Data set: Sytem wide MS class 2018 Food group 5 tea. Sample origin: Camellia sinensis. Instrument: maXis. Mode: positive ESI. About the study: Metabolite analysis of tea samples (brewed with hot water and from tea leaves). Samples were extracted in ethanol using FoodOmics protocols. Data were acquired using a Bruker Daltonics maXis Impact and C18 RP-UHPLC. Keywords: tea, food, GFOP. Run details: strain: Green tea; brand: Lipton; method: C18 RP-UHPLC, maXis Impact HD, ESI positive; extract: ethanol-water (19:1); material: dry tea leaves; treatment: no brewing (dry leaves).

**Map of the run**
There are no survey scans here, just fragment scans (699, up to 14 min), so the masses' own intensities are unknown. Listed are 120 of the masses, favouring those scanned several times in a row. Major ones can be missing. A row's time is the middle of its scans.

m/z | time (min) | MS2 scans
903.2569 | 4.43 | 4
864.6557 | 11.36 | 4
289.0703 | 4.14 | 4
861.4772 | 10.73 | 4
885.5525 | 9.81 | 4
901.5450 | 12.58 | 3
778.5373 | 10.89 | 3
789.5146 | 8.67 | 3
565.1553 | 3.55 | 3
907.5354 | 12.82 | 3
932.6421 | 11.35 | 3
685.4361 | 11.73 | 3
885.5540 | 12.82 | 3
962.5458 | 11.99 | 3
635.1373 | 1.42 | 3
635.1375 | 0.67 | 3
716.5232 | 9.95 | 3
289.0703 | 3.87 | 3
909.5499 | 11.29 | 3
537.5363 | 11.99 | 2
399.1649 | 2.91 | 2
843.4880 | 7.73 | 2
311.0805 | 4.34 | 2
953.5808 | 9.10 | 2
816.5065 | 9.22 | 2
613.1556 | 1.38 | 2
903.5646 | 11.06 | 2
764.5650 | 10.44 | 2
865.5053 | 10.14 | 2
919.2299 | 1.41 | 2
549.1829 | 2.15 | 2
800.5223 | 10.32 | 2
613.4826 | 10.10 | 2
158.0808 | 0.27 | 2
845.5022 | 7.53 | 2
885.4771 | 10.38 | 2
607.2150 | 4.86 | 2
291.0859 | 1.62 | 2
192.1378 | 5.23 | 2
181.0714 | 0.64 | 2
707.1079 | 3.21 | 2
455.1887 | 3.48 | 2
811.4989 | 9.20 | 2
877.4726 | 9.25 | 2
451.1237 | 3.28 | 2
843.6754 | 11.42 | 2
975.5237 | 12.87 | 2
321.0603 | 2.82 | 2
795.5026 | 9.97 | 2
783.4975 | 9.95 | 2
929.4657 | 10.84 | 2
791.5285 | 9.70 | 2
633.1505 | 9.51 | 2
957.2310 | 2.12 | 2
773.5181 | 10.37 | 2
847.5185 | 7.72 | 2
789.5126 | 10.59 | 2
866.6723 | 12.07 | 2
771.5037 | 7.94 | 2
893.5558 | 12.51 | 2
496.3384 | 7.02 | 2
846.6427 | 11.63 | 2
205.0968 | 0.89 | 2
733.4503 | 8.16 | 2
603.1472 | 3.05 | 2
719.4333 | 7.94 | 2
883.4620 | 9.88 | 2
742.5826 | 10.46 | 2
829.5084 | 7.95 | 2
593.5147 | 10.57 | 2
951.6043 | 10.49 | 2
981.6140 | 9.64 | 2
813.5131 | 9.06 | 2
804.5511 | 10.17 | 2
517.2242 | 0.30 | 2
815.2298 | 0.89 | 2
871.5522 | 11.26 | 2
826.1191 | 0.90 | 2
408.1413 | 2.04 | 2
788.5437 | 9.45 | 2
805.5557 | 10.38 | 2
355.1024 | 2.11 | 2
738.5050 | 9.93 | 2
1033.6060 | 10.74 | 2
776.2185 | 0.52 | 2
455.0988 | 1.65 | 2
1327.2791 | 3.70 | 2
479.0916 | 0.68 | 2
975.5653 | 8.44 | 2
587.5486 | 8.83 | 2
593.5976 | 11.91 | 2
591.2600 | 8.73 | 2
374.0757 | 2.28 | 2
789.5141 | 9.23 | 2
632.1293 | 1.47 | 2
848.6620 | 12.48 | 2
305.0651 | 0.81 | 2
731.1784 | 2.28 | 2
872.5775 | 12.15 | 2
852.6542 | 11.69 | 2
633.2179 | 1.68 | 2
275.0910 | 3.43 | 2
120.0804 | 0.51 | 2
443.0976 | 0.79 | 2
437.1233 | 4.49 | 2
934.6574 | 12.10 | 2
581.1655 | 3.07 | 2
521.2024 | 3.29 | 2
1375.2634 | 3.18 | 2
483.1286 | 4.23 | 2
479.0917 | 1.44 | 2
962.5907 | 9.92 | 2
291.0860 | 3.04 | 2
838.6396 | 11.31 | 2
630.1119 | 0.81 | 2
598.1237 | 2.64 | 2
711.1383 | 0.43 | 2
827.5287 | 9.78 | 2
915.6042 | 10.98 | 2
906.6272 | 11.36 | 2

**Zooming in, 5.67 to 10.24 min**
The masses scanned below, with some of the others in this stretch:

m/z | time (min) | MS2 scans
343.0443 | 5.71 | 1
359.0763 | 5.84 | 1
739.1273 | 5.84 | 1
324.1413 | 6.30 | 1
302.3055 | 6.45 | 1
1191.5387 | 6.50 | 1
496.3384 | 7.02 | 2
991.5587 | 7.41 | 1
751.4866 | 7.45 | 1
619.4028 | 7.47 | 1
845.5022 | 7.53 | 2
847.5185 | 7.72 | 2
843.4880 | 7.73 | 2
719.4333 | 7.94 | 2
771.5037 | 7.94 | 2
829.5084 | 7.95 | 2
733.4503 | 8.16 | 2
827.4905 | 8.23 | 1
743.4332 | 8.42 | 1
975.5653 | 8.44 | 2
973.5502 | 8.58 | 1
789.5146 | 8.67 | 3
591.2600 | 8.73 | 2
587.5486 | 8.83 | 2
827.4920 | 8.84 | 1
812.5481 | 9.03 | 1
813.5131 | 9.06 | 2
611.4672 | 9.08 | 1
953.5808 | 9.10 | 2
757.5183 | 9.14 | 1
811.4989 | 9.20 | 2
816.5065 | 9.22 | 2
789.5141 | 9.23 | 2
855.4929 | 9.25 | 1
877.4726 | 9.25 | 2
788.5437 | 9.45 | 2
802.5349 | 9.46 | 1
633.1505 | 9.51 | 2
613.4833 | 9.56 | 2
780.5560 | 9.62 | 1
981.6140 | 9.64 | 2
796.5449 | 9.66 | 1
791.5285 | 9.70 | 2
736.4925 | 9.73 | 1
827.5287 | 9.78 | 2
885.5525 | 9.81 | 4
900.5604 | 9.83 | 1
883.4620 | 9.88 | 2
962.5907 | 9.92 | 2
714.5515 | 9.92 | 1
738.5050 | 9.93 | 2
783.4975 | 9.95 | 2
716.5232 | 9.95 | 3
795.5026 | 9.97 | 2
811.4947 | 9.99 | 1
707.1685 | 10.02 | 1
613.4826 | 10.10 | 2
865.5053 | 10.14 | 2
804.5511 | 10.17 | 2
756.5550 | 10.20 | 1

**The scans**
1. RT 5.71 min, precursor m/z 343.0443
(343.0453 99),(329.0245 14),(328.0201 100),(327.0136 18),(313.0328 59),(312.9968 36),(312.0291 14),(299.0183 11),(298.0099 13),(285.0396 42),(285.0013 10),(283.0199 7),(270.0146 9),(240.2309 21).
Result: Peaks explained: 313.0328 C16H9O7+, 285.0396 C15H9O6+. Ion formula C17H11O8+; adduct and structure open.

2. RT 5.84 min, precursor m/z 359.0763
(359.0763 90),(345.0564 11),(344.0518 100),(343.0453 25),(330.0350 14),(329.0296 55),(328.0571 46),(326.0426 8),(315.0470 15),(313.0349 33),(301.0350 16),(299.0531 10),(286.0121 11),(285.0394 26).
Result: Precursor loses C2H6O to 313.0349. Assigned product ions: 329.0296 C16H9O8+, 313.0349 C16H9O7+. Tentatively COc1cc2c(=O)oc3c(OC)c(OC)cc4c(=O)oc(c1OC)c2c34 or a related isomer (C18H14O8, [M+H]+).
Possible structures for C18H14O8 [M+H]+ (probability): 0.14 COc1cc2c(=O)oc3c(OC)c(OC)cc4c(=O)oc(c1OC)c2c34; 0.86 not listed

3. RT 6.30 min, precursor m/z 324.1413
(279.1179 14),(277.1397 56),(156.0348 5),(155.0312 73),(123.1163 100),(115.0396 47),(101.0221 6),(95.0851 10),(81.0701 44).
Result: Assigned ions: 155.0312 C5H8NaO4+, 123.1163 C9H15+. C14H23NNaO6+; most likely C14H23NO6 as [M+Na]+. No structure assigned. Likely class: Fatty Acyls.

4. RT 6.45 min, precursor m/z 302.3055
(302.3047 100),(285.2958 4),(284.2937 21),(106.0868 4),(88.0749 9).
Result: Ion formula C18H40NO2+; adduct and structure open.

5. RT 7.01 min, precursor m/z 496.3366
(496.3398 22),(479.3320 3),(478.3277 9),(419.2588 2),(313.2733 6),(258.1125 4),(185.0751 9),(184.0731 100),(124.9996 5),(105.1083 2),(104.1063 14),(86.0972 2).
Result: Fragment formulas: 478.3277 C24H49NO6P+, 313.2733 C19H37O3+, 184.0731 C5H15NO4P+, 124.9996 C2H6O4P+, 104.1063 C5H14NO+. [M+H]+ of LPC 16:0, C24H50NO7P (rule-based lipid annotation).

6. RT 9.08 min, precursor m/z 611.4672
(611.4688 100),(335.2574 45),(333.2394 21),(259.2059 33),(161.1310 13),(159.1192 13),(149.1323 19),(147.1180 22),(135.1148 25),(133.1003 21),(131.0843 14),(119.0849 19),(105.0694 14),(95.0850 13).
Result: Assigned ions: 335.2574 C21H35O3+, 333.2394 C21H33O3+, 259.2059 C18H27O+, 149.1323 C11H17+, 133.1003 C10H13+, 119.0849 C9H11+. Ion formula C39H63O5+; adduct and structure open.

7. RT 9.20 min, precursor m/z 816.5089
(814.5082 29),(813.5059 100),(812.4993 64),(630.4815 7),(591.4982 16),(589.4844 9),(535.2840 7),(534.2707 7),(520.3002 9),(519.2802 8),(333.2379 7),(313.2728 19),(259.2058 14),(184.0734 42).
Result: Tentative composition C44H76NNaO9P+. This ion alone may not settle the call. Much of the strong signal is not assigned to this ion.

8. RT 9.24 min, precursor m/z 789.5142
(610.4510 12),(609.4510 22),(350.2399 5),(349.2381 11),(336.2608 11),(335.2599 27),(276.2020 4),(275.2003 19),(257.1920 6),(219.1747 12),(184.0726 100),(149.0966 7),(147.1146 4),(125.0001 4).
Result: Precursor loses C6H12O6 to 609.4510. Low-mass fragments fit 149.0966 C10H13O+.

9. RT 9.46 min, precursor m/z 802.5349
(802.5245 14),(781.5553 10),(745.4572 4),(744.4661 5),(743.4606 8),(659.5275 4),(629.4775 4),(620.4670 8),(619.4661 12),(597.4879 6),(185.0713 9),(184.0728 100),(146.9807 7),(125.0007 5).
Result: Fragments: 743.4606 C41H69NaO8P+, 597.4879 C39H65O4+, 146.9807 C2H5NaO4P+. Ion formula C44H78NNaO8P+; adduct and structure open. Likely class: Glycerophospholipids.

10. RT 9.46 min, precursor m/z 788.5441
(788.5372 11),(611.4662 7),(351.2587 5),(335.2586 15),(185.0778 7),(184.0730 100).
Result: Assigned ions: 335.2586 C21H35O3+, 184.0730 C5H15NO4P+. Tentative composition C42H79NO10P+.

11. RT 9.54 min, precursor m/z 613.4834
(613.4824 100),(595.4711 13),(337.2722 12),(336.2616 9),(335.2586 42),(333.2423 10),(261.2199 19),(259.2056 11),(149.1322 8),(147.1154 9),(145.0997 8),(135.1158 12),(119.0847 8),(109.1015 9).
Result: Assigned product ions: 595.4711 C39H63O4+, 335.2586 C21H35O3+, 261.2199 C18H29O+. Ion formula C39H65O5+; adduct and structure open.

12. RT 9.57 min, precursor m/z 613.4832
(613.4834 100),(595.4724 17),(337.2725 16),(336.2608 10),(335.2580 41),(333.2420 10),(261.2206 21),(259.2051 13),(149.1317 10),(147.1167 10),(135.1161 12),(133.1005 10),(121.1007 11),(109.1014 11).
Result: Peaks explained: 335.2580 C21H35O3+, 261.2206 C18H29O+. Ion formula C39H65O5+; adduct and structure open.

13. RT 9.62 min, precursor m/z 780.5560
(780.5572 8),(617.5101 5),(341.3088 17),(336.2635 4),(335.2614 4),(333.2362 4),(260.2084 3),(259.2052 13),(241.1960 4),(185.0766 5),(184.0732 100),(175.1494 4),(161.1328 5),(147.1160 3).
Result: Assigned product ions: 617.5101 C39H69O5+, 259.2052 C18H27O+, 184.0732 C5H15NO4P+, 161.1328 C12H17+. Fragments are those of a phosphatidylcholine. Mass fits PC 36:5, C44H78NO8P, as [M+H]+. Sum composition; the individual chains are not resolved.

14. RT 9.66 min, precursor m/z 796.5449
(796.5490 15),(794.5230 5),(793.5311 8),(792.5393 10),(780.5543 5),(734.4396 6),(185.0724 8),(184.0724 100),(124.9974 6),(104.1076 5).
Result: Peaks explained: 184.0724 C5H15NO4P+, 104.1076 C5H14NO+. C44H79NO9P+; most likely C44H78NO9P as [M+H]+. No structure assigned.

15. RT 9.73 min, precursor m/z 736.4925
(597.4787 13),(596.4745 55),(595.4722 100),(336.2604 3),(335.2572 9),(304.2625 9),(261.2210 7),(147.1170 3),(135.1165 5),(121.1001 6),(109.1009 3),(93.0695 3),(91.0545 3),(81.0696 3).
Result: Fragments: 595.4722 C39H63O4+, 304.2625 C20H34NO+. Fragments are those of a phosphatidylethanolamine. Mass fits PE 36:6, C41H70NO8P, as [M+H]+.

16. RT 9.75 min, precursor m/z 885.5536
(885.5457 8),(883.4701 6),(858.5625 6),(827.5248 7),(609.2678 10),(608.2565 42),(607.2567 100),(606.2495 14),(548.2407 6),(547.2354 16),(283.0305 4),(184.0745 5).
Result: Assigned product ions: 609.2678 C35H37N4O6+, 607.2567 C35H35N4O6+, 547.2354 C33H31N4O4+. C55H73N4O6+; most likely C55H72N4O6 as [M+H]+. No structure assigned.

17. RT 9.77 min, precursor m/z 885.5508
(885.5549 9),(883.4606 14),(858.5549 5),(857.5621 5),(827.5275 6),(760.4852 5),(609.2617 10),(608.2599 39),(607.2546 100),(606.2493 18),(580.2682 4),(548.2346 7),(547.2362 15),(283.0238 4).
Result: Fragments: 760.4852 C52H62N3O2+, 607.2546 C35H35N4O6+. C55H73N4O6+; most likely C55H72N4O6 as [M+H]+. No structure assigned.

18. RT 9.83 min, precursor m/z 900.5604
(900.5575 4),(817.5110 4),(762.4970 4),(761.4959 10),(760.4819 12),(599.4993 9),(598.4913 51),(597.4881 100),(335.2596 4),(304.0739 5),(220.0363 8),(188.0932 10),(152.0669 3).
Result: Assigned ions: 761.4959 C40H74O11P+, 599.4993 C39H67O4+, 598.4913 C35H69NO4P+, 597.4881 C39H65O4+, 220.0363 C7H11NO5P+. C47H83NO13P+; most likely C47H82NO13P as [M+H]+. No structure assigned.

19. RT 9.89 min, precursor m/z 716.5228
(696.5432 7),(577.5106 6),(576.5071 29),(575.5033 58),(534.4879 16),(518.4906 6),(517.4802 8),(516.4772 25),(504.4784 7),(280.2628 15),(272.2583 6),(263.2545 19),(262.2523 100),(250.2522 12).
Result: Assigned product ions: 575.5033 C37H67O4+, 262.2523 C18H32N+. PE 34:2, C39H74NO8P, [M+H]+; phosphatidylethanolamine by its class-specific fragments. Only the total of carbons and double bonds is known.

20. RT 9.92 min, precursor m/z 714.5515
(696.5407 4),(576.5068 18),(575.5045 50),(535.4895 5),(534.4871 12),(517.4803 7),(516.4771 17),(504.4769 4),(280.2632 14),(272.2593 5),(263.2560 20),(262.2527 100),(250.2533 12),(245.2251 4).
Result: Precursor loses C6H12O6 to 534.4871. Fragment formulas: 575.5045 C37H67O4+, 534.4871 C34H64NO3+, 516.4771 C34H62NO2+, 280.2632 C18H34NO+, 262.2527 C18H32N+, 250.2533 C17H32N+. Tentatively the lipid HexCer 34:2;O3 (C40H75NO9, [M+H]+).

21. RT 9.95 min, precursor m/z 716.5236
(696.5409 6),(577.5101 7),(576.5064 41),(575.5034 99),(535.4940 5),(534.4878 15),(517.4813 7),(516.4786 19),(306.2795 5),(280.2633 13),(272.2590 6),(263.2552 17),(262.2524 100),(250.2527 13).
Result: Peaks explained: 575.5034 C37H67O4+, 534.4878 C34H64NO3+, 516.4786 C34H62NO2+, 280.2633 C18H34NO+, 262.2524 C18H32N+, 250.2527 C17H32N+. phosphatidylethanolamine; PE 34:2; C39H74NO8P; [M+H]+.

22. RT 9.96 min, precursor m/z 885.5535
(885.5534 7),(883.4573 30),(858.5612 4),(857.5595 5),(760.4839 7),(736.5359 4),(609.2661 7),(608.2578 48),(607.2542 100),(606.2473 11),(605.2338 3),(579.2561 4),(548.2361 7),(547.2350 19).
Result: Assigned ions: 857.5595 C54H73N4O5+, 760.4839 C52H62N3O2+, 609.2661 C35H37N4O6+, 607.2542 C35H35N4O6+, 579.2561 C34H35N4O5+, 547.2350 C33H31N4O4+. C55H73N4O6+; most likely C55H72N4O6 as [M+H]+. No structure assigned.

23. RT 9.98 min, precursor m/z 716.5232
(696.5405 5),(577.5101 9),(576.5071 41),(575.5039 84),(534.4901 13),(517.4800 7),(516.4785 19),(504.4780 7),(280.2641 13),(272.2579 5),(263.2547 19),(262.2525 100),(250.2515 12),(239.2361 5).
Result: Assigned product ions: 575.5039 C37H67O4+, 516.4785 C34H62NO2+, 504.4780 C33H62NO2+, 280.2641 C18H34NO+, 262.2525 C18H32N+, 250.2515 C17H32N+. [M+H]+ of PE 34:2, C39H74NO8P (rule-based lipid annotation).

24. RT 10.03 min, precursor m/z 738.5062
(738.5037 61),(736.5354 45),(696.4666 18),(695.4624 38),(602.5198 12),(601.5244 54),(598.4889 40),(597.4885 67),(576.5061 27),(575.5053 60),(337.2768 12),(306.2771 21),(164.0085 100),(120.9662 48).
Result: Appears at about the same time as scan 19, and the two masses fit one molecule, C39H74NO8P, as [M+H]+ there and [M+Na]+ here. So this ion is probably C39H74NNaO8P+.

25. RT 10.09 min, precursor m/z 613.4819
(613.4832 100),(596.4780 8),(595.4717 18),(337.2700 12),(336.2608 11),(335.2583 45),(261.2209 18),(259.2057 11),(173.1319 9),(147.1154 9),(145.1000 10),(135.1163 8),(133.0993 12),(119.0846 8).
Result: Fragment formulas: 595.4717 C39H63O4+, 335.2583 C21H35O3+, 261.2209 C18H29O+, 259.2057 C18H27O+, 173.1319 C13H17+, 145.1000 C11H13+. C39H65O5+; most likely C39H64O5 as [M+H]+. No structure assigned.

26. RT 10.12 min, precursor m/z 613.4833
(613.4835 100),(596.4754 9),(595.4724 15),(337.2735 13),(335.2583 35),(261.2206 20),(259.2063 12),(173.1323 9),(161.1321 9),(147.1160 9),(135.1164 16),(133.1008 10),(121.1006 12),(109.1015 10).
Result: Fragment formulas: 595.4724 C39H63O4+, 337.2735 C21H37O3+, 335.2583 C21H35O3+, 261.2206 C18H29O+, 135.1164 C10H15+, 121.1006 C9H13+. Ion formula C39H65O5+; adduct and structure open.

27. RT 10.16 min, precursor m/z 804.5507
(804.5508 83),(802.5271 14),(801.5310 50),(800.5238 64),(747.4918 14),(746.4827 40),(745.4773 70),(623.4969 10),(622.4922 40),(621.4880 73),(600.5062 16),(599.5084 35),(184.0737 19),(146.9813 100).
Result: Precursor loses C3H9N to 745.4773. C44H80NNaO8P+; most likely C44H80NO8P as [M+Na]+. No structure assigned.

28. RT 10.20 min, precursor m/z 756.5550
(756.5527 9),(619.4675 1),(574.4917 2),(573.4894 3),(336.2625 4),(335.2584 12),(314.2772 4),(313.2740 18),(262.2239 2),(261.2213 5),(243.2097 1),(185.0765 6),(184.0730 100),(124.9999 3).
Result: Level 3: PC 34:3 | C42H78NO8P | [M+H]+.

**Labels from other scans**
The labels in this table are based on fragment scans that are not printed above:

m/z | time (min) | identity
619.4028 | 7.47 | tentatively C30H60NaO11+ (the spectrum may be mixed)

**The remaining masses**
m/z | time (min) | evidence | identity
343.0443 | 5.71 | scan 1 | C17H11O8+
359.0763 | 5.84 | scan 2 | tentatively COc1cc2c(=O)oc3c(OC)c(OC)cc4c(=O)oc(c1OC)c2c34 or an isomer, C18H14O8 [M+H]+
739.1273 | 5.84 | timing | probably [2M+Na]+ of the molecule that gives 359.0763 (C18H14O8)
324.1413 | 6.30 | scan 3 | probably C14H23NO6 [M+Na]+
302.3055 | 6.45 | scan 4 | C18H40NO2+
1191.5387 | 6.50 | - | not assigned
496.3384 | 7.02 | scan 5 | LPC 16:0, C24H50NO7P [M+H]+
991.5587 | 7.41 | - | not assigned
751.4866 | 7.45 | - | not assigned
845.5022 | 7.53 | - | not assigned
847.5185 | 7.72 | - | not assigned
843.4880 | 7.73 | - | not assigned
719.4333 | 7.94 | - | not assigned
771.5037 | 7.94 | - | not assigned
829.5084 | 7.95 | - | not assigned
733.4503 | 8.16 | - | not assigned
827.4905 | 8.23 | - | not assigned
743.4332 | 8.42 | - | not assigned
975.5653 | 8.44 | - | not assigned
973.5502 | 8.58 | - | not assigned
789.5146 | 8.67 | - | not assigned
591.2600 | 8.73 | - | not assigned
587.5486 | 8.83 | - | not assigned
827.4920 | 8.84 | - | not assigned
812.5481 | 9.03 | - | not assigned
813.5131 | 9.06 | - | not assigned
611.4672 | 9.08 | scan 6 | C39H63O5+
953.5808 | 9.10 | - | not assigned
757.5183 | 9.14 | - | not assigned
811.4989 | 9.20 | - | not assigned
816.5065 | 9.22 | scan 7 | tentatively C44H76NNaO9P+ (the spectrum may be mixed)
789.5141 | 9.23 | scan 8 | not assigned
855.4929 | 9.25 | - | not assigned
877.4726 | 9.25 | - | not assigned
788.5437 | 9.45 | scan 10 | tentatively C42H79NO10P+
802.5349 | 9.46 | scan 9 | C44H78NNaO8P+
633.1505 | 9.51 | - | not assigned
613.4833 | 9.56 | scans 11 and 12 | C39H65O5+
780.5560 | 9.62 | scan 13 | PC 36:5, C44H78NO8P [M+H]+
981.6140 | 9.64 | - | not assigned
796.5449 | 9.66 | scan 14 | probably C44H78NO9P [M+H]+
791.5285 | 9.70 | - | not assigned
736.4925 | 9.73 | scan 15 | PE 36:6, C41H70NO8P [M+H]+
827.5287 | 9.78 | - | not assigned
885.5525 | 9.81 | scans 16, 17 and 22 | probably C55H72N4O6 [M+H]+
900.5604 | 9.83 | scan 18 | probably C47H82NO13P [M+H]+
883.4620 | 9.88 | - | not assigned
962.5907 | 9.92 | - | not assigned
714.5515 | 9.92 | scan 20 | tentatively HexCer 34:2;O3, C40H75NO9 [M+H]+
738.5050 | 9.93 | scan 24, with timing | probably [M+Na]+ of the molecule that gives 716.5232 (PE 34:2)
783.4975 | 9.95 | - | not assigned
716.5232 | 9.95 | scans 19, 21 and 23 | PE 34:2, C39H74NO8P [M+H]+
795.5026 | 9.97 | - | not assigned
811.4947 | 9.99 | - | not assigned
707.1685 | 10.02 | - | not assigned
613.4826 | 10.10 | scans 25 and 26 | probably C39H64O5 [M+H]+
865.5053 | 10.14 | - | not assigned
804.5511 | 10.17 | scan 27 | probably C44H80NO8P [M+Na]+
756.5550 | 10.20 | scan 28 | PC 34:3, C42H78NO8P [M+H]+

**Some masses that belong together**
- At 5.84 min, 2 masses probably come from one molecule, tentatively COc1cc2c(=O)oc3c(OC)c(OC)cc4c(=O)oc(c1OC)c2c34 or an isomer (C18H14O8): 359.0763 [M+H]+ and 739.1273 [2M+Na]+.
- At 9.95 min, 2 masses probably come from one molecule, PE 34:2 (C39H74NO8P): 716.5232 [M+H]+ and 738.5050 [M+Na]+.